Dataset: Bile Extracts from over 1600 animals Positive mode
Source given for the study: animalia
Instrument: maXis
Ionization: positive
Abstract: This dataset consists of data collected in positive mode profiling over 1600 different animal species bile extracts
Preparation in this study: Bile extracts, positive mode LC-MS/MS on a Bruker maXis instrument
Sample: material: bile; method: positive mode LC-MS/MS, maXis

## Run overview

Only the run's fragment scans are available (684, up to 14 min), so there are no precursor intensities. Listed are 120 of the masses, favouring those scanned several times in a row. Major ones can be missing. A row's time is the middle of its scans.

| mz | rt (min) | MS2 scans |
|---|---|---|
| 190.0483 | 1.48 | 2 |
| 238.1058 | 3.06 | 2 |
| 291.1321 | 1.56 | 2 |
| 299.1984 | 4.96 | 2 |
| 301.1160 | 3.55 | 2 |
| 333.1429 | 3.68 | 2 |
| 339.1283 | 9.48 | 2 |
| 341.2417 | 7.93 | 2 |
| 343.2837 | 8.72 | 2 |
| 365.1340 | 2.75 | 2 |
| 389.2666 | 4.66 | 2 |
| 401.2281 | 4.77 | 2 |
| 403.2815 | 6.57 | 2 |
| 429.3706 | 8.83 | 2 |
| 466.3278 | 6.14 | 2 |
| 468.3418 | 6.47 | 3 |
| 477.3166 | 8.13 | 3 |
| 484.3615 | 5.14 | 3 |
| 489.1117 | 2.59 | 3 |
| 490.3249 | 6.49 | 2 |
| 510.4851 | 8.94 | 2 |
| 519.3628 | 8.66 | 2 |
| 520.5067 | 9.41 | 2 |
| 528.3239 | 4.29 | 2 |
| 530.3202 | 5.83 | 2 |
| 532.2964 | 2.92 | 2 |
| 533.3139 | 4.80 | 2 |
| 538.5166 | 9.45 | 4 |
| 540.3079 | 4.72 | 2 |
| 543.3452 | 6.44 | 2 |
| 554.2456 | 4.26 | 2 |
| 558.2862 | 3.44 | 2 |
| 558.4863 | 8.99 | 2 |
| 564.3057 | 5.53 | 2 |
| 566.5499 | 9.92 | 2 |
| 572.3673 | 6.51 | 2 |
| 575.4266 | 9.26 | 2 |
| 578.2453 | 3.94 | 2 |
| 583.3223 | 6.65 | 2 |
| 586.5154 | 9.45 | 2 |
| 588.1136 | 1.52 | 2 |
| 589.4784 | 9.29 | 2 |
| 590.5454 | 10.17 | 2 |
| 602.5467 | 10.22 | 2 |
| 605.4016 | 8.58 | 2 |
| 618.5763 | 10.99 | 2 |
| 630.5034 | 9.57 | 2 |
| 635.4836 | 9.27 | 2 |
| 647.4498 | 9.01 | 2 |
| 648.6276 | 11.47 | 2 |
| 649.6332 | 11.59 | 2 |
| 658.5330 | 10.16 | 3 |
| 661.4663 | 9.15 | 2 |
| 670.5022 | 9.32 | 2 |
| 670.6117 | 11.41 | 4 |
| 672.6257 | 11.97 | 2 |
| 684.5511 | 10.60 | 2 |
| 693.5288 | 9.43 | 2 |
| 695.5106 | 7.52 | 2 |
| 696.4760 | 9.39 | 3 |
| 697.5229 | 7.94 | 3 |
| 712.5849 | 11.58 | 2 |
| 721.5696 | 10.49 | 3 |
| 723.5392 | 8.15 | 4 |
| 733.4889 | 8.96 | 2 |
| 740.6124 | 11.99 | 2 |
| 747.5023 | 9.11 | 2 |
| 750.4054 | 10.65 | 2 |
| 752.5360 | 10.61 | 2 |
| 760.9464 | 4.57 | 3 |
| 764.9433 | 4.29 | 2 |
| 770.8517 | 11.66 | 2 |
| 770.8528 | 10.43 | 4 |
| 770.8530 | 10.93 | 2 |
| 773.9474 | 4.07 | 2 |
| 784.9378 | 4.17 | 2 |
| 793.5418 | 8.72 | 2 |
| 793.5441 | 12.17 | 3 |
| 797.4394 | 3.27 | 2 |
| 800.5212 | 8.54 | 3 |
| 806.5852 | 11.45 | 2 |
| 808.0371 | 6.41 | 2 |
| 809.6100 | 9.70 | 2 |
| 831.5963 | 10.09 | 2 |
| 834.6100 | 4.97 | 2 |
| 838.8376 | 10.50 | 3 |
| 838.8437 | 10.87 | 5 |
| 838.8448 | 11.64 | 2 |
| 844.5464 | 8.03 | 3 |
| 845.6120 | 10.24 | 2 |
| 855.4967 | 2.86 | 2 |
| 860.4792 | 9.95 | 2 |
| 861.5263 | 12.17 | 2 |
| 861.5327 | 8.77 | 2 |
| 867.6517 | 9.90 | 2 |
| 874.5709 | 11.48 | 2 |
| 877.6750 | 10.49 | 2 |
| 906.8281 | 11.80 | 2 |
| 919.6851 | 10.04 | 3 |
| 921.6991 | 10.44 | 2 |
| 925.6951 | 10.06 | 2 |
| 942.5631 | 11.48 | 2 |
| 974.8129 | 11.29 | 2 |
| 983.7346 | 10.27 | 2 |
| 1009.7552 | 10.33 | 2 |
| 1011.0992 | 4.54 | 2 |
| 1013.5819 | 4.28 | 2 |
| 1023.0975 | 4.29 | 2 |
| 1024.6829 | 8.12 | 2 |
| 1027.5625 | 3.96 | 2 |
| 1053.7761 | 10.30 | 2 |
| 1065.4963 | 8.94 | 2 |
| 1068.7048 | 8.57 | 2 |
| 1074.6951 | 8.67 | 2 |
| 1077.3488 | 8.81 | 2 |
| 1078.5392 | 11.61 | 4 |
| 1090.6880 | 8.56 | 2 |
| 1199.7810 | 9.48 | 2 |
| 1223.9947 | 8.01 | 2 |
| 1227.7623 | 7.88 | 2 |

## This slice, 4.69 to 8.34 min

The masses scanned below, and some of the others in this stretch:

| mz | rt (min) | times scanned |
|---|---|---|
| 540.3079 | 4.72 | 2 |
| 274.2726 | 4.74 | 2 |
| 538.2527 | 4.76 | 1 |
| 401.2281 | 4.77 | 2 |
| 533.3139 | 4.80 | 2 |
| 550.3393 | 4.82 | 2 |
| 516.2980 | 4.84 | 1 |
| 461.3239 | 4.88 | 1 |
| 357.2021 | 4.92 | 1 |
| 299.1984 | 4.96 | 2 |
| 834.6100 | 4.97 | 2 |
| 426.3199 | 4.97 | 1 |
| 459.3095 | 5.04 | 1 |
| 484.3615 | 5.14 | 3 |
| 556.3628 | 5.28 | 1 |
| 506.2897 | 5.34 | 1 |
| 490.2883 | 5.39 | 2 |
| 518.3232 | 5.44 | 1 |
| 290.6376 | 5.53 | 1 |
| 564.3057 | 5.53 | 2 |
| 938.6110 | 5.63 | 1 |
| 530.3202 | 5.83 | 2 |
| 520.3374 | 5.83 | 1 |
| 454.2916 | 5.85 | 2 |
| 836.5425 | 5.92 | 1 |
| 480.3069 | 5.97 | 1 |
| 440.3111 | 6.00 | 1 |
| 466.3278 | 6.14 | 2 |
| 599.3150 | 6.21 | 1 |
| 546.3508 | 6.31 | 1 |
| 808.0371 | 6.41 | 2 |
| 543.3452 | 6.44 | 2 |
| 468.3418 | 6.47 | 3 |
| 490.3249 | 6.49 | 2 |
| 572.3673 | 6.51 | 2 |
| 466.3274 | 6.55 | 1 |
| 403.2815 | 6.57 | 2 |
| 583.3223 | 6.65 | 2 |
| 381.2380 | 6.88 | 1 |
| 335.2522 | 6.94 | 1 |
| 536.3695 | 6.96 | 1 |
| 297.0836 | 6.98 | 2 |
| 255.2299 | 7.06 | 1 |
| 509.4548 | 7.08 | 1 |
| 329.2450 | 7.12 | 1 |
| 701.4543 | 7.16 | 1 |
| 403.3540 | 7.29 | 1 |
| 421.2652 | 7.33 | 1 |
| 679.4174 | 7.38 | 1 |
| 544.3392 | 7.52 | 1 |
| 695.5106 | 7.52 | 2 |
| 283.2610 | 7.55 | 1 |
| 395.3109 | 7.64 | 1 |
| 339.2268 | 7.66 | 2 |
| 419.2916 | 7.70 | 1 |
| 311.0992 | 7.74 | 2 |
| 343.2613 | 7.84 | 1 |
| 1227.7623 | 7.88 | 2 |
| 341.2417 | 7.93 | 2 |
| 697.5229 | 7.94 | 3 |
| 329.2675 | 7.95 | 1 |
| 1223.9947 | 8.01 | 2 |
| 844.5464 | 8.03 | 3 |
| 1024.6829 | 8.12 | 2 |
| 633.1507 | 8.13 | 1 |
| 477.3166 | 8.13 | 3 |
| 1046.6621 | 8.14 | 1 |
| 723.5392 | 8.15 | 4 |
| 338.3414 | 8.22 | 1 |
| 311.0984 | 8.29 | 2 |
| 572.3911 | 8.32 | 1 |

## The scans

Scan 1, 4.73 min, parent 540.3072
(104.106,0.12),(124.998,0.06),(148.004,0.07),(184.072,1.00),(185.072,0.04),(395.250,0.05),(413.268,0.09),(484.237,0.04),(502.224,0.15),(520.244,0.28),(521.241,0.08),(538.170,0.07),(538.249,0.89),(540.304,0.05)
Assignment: Lipid: LPC 20:6 (C28H46NO7P, [M+H]+).
Annotated peaks: 104.106 C5H14NO+; 124.998 C2H6O4P+; 184.072 C5H15NO4P+; 413.268 C26H37O4+; 484.237 C24H39NO7P+; 540.304 C28H47NO7P+ precursor

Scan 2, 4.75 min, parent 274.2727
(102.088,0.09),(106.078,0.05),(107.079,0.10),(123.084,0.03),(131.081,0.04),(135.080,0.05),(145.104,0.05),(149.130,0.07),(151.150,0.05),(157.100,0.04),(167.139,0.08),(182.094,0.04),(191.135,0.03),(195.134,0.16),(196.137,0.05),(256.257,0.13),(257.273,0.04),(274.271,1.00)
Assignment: Tentative composition C16H36NO2+. This scan alone may not settle the call.

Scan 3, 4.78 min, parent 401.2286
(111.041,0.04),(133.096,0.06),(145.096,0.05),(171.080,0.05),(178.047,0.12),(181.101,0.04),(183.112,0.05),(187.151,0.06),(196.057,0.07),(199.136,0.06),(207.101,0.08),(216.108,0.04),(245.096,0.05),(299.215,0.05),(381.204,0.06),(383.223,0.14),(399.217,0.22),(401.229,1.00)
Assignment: Tentative composition C22H34NaO5+. This scan alone may not settle the call.

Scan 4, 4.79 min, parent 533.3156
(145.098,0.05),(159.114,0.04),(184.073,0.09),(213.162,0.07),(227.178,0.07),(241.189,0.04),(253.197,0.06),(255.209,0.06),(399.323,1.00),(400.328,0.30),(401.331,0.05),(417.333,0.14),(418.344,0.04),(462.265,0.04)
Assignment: Likely formula C27H48O8S ([M+H]+, ion C27H49O8S+). Likely class: Steroids and steroid derivatives.
Annotated peaks: 145.098 C11H13+; 159.114 C12H15+; 213.162 C16H21+; 227.178 C17H23+; 253.197 C16H29S+; 255.209 C19H27+; 399.323 C24H47O2S+; 417.333 C24H49O3S+
Ranked candidates for C27H48O8S [M+H]+: 5b-Cyprinol sulfate, CC(CCCC(CO)COS(=O)(=O)O)C1CCC2C3C(O)CC4CC(O)CCC4(C)C3CC(O)C12C, p=25%; CC(CCCC(CO)CO)C1CCC2C3C(O)CC4CC(OS(=O)(=O)O)CCC4(C)C3CC(O)C12C, p=9%; CC(CO)C(CCC(C)C1CCC2C3C(O)CC4CC(O)CCC4(C)C3CC(O)C12C)OS(=O)(=O)O (in silico), p=3%; something else, p=63%

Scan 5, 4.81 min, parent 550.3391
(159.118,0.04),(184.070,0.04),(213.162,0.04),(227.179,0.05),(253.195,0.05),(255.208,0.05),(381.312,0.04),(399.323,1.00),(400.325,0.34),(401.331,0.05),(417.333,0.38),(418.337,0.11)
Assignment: Comes out with scan 4, and the two masses fit one molecule, C27H48O8S, as [M+H]+ there and [M+NH4]+ here. The ion is then C27H52NO8S+.
Annotated peaks: 159.118 C9H19S+; 213.162 C16H21+; 255.208 C19H27+; 381.312 C24H45OS+; 399.323 C24H47O2S+; 417.333 C24H49O3S+

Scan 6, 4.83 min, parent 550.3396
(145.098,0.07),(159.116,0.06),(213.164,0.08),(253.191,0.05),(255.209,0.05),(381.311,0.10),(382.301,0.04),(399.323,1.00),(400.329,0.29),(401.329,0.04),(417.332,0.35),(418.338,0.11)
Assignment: Comes out with scan 4, and together they fit one molecule, C27H48O8S, as [M+H]+ there and [M+NH4]+ here. Likely 5b-Cyprinol sulfate, CC(CCCC(CO)COS(=O)(=O)O)C1CCC2C3C(O)CC4CC(O)CCC4(C)C3CC(O)C12C or a close isomer (C27H48O8S, [M+NH4]+). Likely class: Steroids and steroid derivatives.
Annotated peaks: 145.098 C11H13+; 159.116 C12H15+; 253.191 C19H25+; 381.311 C24H45OS+; 399.323 C24H47O2S+; 417.332 C24H49O3S+

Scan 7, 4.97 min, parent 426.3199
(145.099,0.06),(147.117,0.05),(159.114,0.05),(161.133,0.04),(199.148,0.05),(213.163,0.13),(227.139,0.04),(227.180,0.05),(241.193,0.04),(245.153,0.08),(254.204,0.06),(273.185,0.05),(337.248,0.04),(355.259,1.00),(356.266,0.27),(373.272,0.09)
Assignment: Tentative: cholic acid (C24H40O5, [M+NH4]+), CC(CCC(=O)O)C1CCC2C3C(O)CC4CC(O)CCC4(C)C3CC(O)C12C, or a close isomer. Class: Lipids and lipid-like molecules / Steroids and steroid derivatives.
Annotated peaks: 145.099 C11H13+; 147.117 C11H15+; 159.114 C12H15+; 161.133 C12H17+; 199.148 C15H19+; 213.163 C16H21+; 227.139 C16H19O+; 227.180 C17H23+; 337.248 C24H33O+; 355.259 C24H35O2+; 373.272 C24H37O3+

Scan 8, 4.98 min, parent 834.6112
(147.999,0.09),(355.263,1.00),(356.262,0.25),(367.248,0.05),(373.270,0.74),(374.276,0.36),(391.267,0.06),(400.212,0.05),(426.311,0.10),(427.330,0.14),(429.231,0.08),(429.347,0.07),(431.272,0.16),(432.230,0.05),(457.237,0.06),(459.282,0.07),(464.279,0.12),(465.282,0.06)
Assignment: Comes out with scan 7, and the two masses fit one molecule, C24H40O5, as [M+NH4]+ there and [2M+NH4]+ here. The ion is then C48H84NO10+.
Annotated peaks: 355.263 C24H35O2+; 373.270 C24H37O3+; 391.267 C20H39O7+; 426.311 C31H40N+; 427.330 C32H43+; 429.347 C32H45+; 464.279 C22H42NO9+; 465.282 C26H41O7+

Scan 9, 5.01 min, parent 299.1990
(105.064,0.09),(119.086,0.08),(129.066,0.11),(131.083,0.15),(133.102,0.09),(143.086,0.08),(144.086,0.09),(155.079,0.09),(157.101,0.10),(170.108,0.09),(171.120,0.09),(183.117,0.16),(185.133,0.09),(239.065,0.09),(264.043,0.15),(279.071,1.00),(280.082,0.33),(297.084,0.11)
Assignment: Tentative composition C20H27O2+. This scan alone may not settle the call. Much of the strong signal is not assigned to this ion.

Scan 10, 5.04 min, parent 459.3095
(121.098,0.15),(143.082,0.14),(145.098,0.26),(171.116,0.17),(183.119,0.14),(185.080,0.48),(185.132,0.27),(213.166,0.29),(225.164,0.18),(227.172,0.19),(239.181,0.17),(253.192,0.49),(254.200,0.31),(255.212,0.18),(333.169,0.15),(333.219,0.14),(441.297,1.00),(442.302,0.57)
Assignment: Ion formula C28H43O5+; adduct and structure open.
Annotated peaks: 121.098 C9H13+; 145.098 C11H13+; 171.116 C13H15+; 185.080 C9H13O4+; 185.132 C14H17+; 225.164 C17H21+; 253.192 C19H25+; 333.169 C19H25O5+; 441.297 C28H41O4+

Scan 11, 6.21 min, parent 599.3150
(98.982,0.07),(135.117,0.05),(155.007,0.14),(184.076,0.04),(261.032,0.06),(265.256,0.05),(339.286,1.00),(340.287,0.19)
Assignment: Likely formula C27H51O12P ([M+H]+, ion C27H52O12P+). Likely class: Glycerophospholipids.
Annotated peaks: 98.982 H4O4P+; 135.117 C10H15+; 155.007 C3H8O5P+; 339.286 C21H39O3+

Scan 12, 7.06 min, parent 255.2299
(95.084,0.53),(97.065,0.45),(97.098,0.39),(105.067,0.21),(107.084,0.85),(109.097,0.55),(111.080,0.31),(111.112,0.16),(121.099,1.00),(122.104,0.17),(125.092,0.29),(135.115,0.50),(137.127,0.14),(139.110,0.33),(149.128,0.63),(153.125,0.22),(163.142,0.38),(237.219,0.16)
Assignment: Ion formula C16H31O2+; adduct and structure open.
Annotated peaks: 95.084 C7H11+; 97.065 C6H9O+; 105.067 C8H9+; 107.084 C8H11+; 111.080 C7H11O+; 121.099 C9H13+; 135.115 C10H15+; 139.110 C9H15O+; 153.125 C10H17O+; 237.219 C16H29O+

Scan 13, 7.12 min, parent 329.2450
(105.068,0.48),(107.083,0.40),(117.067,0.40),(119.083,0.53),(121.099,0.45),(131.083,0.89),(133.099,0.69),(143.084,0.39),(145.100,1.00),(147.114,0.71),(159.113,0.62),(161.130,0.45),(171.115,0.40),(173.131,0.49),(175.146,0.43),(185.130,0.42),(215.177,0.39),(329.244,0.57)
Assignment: C22H32O2, [M+H]+: FA 22:6 or an isomer (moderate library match). Compound class: fatty acid.
Annotated peaks: 105.068 C8H9+; 107.083 C8H11+; 119.083 C9H11+; 121.099 C9H13+; 131.083 C10H11+; 133.099 C10H13+; 143.084 C11H11+; 145.100 C11H13+; 147.114 C11H15+; 161.130 C12H17+; 171.115 C13H15+; 173.131 C13H17+; 175.146 C13H19+; 185.130 C14H17+; 215.177 C16H23+

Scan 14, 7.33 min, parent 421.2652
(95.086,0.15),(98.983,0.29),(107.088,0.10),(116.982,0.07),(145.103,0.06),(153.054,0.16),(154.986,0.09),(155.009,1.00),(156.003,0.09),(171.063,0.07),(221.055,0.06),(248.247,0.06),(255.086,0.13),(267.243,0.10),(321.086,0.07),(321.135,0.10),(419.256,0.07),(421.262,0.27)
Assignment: Tentative composition C21H42O6P+. This scan alone may not settle the call.
Annotated peaks: 95.086 C7H11+; 98.983 H4O4P+; 153.054 C8H9O3+; 154.986 C6H4O3P+; 155.009 C3H8O5P+; 221.055 C8H14O5P+

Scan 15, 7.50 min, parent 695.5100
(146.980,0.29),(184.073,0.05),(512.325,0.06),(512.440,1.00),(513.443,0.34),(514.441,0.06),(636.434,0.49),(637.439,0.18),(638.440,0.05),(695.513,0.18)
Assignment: Likely formula C37H73N2O6P ([M+Na]+, ion C37H73N2NaO6P+). Likely class: Sphingolipids.
Annotated peaks: 636.434 C34H64NNaO6P+

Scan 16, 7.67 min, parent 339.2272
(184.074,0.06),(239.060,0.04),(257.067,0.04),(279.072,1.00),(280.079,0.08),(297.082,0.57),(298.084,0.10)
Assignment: Tentative composition C21H32NaO2+. This ion alone may not settle the call. Much of the strong signal is not assigned to this ion.

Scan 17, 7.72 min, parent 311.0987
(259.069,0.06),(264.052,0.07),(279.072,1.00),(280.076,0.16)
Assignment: Tentatively COC(=O)c1cccnc1Nc1cccc(C(F)(F)F)c1C (C15H13F3N2O2, [M+H]+).
Annotated peaks: 259.069 C11H10F3N2O2+; 279.072 C14H10F3N2O+
Ranked candidates for C15H13F3N2O2 [M+H]+: COC(=O)c1cccnc1Nc1cccc(C(F)(F)F)c1C, p=69%; something else, p=31%

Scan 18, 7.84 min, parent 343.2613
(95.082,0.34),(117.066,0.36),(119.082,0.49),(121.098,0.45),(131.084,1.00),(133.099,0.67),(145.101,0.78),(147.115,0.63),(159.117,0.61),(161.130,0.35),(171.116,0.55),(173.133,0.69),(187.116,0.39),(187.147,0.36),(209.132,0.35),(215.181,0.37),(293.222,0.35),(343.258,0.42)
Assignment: Tentatively the lipid FA 22:6 methyl ester (C23H34O2, [M+H]+).
Annotated peaks: 131.084 C10H11+; 133.099 C10H13+; 145.101 C11H13+; 147.115 C11H15+; 159.117 C12H15+; 161.130 C12H17+; 171.116 C13H15+; 173.133 C13H17+; 187.147 C14H19+; 293.222 C22H29+; 343.258 C23H35O2+ precursor

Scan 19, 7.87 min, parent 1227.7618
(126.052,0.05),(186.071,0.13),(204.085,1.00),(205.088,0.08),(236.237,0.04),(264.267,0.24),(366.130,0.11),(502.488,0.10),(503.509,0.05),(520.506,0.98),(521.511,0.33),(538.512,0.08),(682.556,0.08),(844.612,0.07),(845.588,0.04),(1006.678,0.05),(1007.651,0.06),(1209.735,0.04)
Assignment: [M+H]+ of C60H110N2O23; a weak lead is CCCCCCCCCCCCCC=CC(O)C(COC1OC(CO)C(OC2OC(COC3OC(CO)C(O)C(O)C3NC(C)=O)C(O)C(OC3OC(CO)C(O)C(O)C3O)C2O)C(O)C1O)NC(=O)CCCCCCCCCCCCCCC or something close to it.

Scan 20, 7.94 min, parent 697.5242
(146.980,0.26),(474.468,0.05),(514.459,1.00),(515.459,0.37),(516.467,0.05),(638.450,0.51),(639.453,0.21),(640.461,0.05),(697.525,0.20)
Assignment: [M+Na]+ of SM 32:1;O2, C37H75N2O6P.
Annotated peaks: 474.468 C32H60NO+; 638.450 C34H66NNaO6P+; 640.461 C34H68NNaO6P+; 697.525 C37H75N2NaO6P+ precursor

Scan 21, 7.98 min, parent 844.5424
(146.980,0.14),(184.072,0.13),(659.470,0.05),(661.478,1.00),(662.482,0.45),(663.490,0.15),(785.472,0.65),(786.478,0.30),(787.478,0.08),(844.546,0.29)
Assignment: Formula: undetermined. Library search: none. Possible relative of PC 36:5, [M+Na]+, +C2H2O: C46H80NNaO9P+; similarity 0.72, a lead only.

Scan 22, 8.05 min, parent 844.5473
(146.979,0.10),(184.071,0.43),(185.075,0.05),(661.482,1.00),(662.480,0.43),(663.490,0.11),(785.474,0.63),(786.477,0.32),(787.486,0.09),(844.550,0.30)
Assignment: Formula only (level 4): C46H80NO9P, [M+Na]+.
Annotated peaks: 146.979 C2H5NaO4P+; 785.474 C43H71NaO9P+; 787.486 C43H73NaO9P+

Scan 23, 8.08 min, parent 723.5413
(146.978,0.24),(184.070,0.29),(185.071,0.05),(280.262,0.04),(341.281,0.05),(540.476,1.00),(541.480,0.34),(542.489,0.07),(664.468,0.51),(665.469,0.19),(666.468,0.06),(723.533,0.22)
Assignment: Likely formula C39H77N2O6P ([M+Na]+, ion C39H77N2NaO6P+). Likely class: Sphingolipids.
Annotated peaks: 280.262 C18H34NO+; 664.468 C36H68NNaO6P+; 723.533 C39H77N2NaO6P+ precursor

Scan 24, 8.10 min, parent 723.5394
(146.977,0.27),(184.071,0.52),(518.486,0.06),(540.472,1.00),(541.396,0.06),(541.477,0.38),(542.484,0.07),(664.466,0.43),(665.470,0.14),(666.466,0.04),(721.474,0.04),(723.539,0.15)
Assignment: Likely formula C39H77N2O6P ([M+Na]+, ion C39H77N2NaO6P+). Likely class: Sphingolipids.
Annotated peaks: 664.466 C36H68NNaO6P+; 723.539 C39H77N2NaO6P+ precursor

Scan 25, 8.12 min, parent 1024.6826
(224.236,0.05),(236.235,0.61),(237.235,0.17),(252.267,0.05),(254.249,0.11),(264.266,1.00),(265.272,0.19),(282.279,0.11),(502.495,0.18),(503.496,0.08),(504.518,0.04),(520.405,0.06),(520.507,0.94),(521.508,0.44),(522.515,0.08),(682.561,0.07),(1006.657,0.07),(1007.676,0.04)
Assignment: Likely formula C52H97NO18 ([M+H]+, ion C52H98NO18+). Likely class: Sphingolipids.
Annotated peaks: 224.236 C15H30N+; 236.235 C16H30N+; 252.267 C17H34N+; 264.266 C18H34N+; 282.279 C18H36NO+; 502.495 C34H64NO+; 682.561 C40H76NO7+; 1006.657 C52H96NO17+
Ranked candidates for C52H97NO18 [M+H]+: CCCCCCCCCCCCCC=CC(O)C(COC1OC(CO)C(OC2OC(CO)C(OC3OC(CO)C(O)C(O)C3O)C(O)C2O)C(O)C1O)NC(=O)CCCCCCCCCCCCCCC, p=20%; iGb3Cer d18:1/16:0, CCCCCCCCCCCCCC=CC(O)C(COC1OC(CO)C(OC2OC(CO)C(O)C(OC3OC(CO)C(O)C(O)C3O)C2O)C(O)C1O)NC(=O)CCCCCCCCCCCCCCC, p=10%; CCCCCCCCCCCCCC=CC(O)C(COC1OC(COC2OC(COC3OC(CO)C(O)C(O)C3O)C(O)C(O)C2O)C(O)C(O)C1O)NC(=O)CCCCCCCCCCCCCCC, p=6%; something else, p=64%

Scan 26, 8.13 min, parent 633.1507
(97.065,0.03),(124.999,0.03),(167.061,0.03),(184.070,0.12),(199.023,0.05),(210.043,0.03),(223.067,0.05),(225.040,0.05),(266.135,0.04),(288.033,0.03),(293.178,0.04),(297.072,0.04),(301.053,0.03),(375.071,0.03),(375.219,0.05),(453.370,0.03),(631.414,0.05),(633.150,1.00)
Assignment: Likely siloxane background ion. This scan alone may not settle the call.

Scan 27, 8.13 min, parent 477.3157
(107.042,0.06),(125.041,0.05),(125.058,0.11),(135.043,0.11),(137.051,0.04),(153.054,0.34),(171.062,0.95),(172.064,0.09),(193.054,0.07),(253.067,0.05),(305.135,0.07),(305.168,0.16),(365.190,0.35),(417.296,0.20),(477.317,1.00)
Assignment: Likely formula C26H46O6 ([M+Na]+, ion C26H46NaO6+).
Annotated peaks: 135.043 C8H7O2+; 153.054 C8H9O3+; 305.135 C15H22NaO5+; 305.168 C16H26NaO4+; 365.190 C18H30NaO6+; 477.317 C26H46NaO6+ precursor
Ranked candidates for C26H46O6 [M+Na]+: CCCCC(CC)COC(=O)C1CCC(OC(C)=O)CC1C(=O)OCC(CC)CCCC (in silico), p=6%; CCCCC(CC)COC(=O)C1CC(OC(C)=O)CC(C(=O)OCC(CC)CCCC)C1 (in silico), p=4%; something else, p=90%

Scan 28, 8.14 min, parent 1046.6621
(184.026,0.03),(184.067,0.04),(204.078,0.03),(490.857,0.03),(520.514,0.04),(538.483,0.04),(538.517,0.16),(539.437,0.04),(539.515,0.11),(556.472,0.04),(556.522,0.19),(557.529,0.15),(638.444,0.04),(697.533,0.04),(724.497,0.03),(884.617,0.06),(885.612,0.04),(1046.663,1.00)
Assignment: Comes out with scan 25, and the two masses fit one molecule, C52H97NO18, as [M+H]+ there and [M+Na]+ here. So this ion is probably C52H97NNaO18+.

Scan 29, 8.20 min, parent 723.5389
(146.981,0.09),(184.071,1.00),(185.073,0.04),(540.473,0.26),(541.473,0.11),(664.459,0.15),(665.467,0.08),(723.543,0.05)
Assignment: Tentative composition C39H77N2NaO6P+.
Annotated peaks: 664.459 C36H68NNaO6P+; 723.543 C39H77N2NaO6P+ precursor

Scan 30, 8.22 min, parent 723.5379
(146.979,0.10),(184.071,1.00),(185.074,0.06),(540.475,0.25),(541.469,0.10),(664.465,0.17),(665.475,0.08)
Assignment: Ion formula C39H77N2NaO6P+; adduct and structure open. Likely class: Sphingolipids.
Annotated peaks: 664.465 C36H68NNaO6P+; 665.475 C37H71NaO6P+

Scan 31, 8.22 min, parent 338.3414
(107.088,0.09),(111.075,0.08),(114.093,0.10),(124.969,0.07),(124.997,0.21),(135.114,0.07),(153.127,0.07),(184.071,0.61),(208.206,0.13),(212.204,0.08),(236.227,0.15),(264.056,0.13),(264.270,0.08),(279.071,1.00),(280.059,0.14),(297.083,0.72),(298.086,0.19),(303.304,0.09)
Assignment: Formula: undetermined. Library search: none.

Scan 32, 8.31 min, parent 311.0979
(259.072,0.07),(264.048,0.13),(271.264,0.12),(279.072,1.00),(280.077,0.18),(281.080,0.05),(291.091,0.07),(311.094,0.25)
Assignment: Tentatively COC(=O)c1cccnc1Nc1cccc(C(F)(F)F)c1C (C15H13F3N2O2, [M+H]+).
Annotated peaks: 279.072 C14H10F3N2O+; 291.091 C15H13F2N2O2+; 311.094 C15H14F3N2O2+ precursor
Ranked candidates for C15H13F3N2O2 [M+H]+: COC(=O)c1cccnc1Nc1cccc(C(F)(F)F)c1C, p=66%; something else, p=34%

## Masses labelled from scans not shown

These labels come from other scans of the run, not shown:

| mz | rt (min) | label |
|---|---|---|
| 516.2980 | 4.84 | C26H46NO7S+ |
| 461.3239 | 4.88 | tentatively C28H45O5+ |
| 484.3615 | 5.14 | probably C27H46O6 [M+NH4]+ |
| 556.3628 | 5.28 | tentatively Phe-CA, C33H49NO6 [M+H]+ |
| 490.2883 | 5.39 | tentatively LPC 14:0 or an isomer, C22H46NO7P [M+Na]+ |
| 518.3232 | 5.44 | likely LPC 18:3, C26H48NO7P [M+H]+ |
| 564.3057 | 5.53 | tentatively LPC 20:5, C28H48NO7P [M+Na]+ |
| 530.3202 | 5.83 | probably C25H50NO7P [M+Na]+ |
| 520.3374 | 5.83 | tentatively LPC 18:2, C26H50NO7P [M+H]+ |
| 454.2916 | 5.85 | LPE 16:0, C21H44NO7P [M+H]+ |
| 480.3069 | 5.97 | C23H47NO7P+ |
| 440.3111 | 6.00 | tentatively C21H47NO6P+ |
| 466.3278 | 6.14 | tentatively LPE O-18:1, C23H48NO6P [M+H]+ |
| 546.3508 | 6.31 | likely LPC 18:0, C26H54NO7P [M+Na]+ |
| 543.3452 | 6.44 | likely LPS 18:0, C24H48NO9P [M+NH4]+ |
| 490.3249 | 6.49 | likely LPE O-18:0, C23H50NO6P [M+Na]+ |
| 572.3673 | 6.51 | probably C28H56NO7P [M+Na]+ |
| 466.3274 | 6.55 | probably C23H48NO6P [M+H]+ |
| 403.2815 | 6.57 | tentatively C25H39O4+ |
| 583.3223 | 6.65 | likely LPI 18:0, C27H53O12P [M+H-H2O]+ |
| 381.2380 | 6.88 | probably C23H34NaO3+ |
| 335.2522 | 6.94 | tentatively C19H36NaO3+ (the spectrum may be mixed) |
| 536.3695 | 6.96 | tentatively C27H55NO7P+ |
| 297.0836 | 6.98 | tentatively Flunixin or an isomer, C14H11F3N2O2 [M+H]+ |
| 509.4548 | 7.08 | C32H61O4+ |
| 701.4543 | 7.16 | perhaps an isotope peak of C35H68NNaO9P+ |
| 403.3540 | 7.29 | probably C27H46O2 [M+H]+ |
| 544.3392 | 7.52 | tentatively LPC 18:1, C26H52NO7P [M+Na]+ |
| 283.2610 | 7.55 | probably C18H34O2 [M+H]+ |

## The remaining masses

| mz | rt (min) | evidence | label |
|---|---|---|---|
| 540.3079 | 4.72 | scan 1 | LPC 20:6, C28H46NO7P [M+H]+ |
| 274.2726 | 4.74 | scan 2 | tentatively C16H36NO2+ |
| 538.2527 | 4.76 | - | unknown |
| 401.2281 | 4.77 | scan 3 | tentatively C22H34NaO5+ |
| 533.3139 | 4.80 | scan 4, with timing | probably [M+H]+ of the molecule that gives 550.3393 (likely 5b-Cyprinol sulfate or an isomer) |
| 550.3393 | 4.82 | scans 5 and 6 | likely 5b-Cyprinol sulfate or an isomer, C27H48O8S [M+NH4]+ |
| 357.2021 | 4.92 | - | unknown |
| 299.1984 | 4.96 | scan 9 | tentatively C20H27O2+ (the spectrum may be mixed) |
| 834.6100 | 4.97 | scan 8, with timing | probably [2M+NH4]+ of the molecule that gives 426.3199 (tentatively cholic acid or an isomer) |
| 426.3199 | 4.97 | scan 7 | tentatively cholic acid or an isomer, C24H40O5 [M+NH4]+ |
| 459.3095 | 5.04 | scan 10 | C28H43O5+ |
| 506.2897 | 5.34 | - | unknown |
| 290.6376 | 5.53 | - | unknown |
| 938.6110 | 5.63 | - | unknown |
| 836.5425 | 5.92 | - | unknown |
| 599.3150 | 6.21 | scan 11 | probably C27H51O12P [M+H]+ |
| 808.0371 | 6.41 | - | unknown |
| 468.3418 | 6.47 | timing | probably [M+H]+ of the molecule that gives 490.3249 (likely LPE O-18:0) |
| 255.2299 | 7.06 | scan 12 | C16H31O2+ |
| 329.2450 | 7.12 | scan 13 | tentatively FA 22:6 or an isomer, C22H32O2 [M+H]+ |
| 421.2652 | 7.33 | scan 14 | tentatively C21H42O6P+ |
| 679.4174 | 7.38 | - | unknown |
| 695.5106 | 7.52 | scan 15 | probably C37H73N2O6P [M+Na]+ |
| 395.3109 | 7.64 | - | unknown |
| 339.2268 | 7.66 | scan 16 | tentatively C21H32NaO2+ (the spectrum may be mixed) |
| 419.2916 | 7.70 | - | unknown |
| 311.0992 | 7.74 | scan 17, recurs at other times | tentatively COC(=O)c1cccnc1Nc1cccc(C(F)(F)F)c1C, C15H13F3N2O2 [M+H]+ (perhaps background, or a peak's tail) |
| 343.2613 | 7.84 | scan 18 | tentatively FA 22:6 methyl ester, C23H34O2 [M+H]+ |
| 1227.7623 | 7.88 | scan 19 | tentatively CCCCCCCCCCCCCC=CC(O)C(COC1OC(CO)C(OC2OC(COC3OC(CO)C(O)C(O)C3NC(C)=O)C(O)C(OC3OC(CO)C(O)C(O)C3O)C2O)C(O)C1O)NC(=O)CCCCCCCCCCCCCCC or an isomer, C60H110N2O23 [M+H]+ |
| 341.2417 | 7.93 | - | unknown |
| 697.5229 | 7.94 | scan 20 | SM 32:1;O2, C37H75N2O6P [M+Na]+ |
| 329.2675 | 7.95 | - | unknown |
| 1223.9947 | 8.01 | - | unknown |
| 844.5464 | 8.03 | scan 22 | probably C46H80NO9P [M+Na]+ |
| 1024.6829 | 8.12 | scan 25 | probably C52H97NO18 [M+H]+ |
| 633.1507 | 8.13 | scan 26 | probably a siloxane background ion |
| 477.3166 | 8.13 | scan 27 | probably C26H46O6 [M+Na]+ |
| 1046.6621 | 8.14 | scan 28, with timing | probably [M+Na]+ of the molecule that gives 1024.6829 (C52H97NO18) |
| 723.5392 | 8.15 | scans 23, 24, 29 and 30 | probably C39H77N2O6P [M+Na]+ |
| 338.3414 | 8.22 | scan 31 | unknown |
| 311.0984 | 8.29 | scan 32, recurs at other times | tentatively COC(=O)c1cccnc1Nc1cccc(C(F)(F)F)c1C, C15H13F3N2O2 [M+H]+ (perhaps background, or a peak's tail) |
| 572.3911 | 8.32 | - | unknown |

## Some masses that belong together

- At 4.82 min, 2 masses probably come from one molecule, likely 5b-Cyprinol sulfate or an isomer (C27H48O8S): 550.3393 [M+NH4]+ and 533.3139 [M+H]+.
- At 4.97 min, 2 masses probably come from one molecule, tentatively cholic acid or an isomer (C24H40O5): 426.3199 [M+NH4]+ and 834.6100 [2M+NH4]+.
- At 6.49 min, 2 masses probably come from one molecule, likely LPE O-18:0 (C23H50NO6P): 490.3249 [M+Na]+ and 468.3418 [M+H]+.
- At 8.12 min, 2 masses probably come from one molecule, C52H97NO18: 1024.6829 [M+H]+ and 1046.6621 [M+Na]+.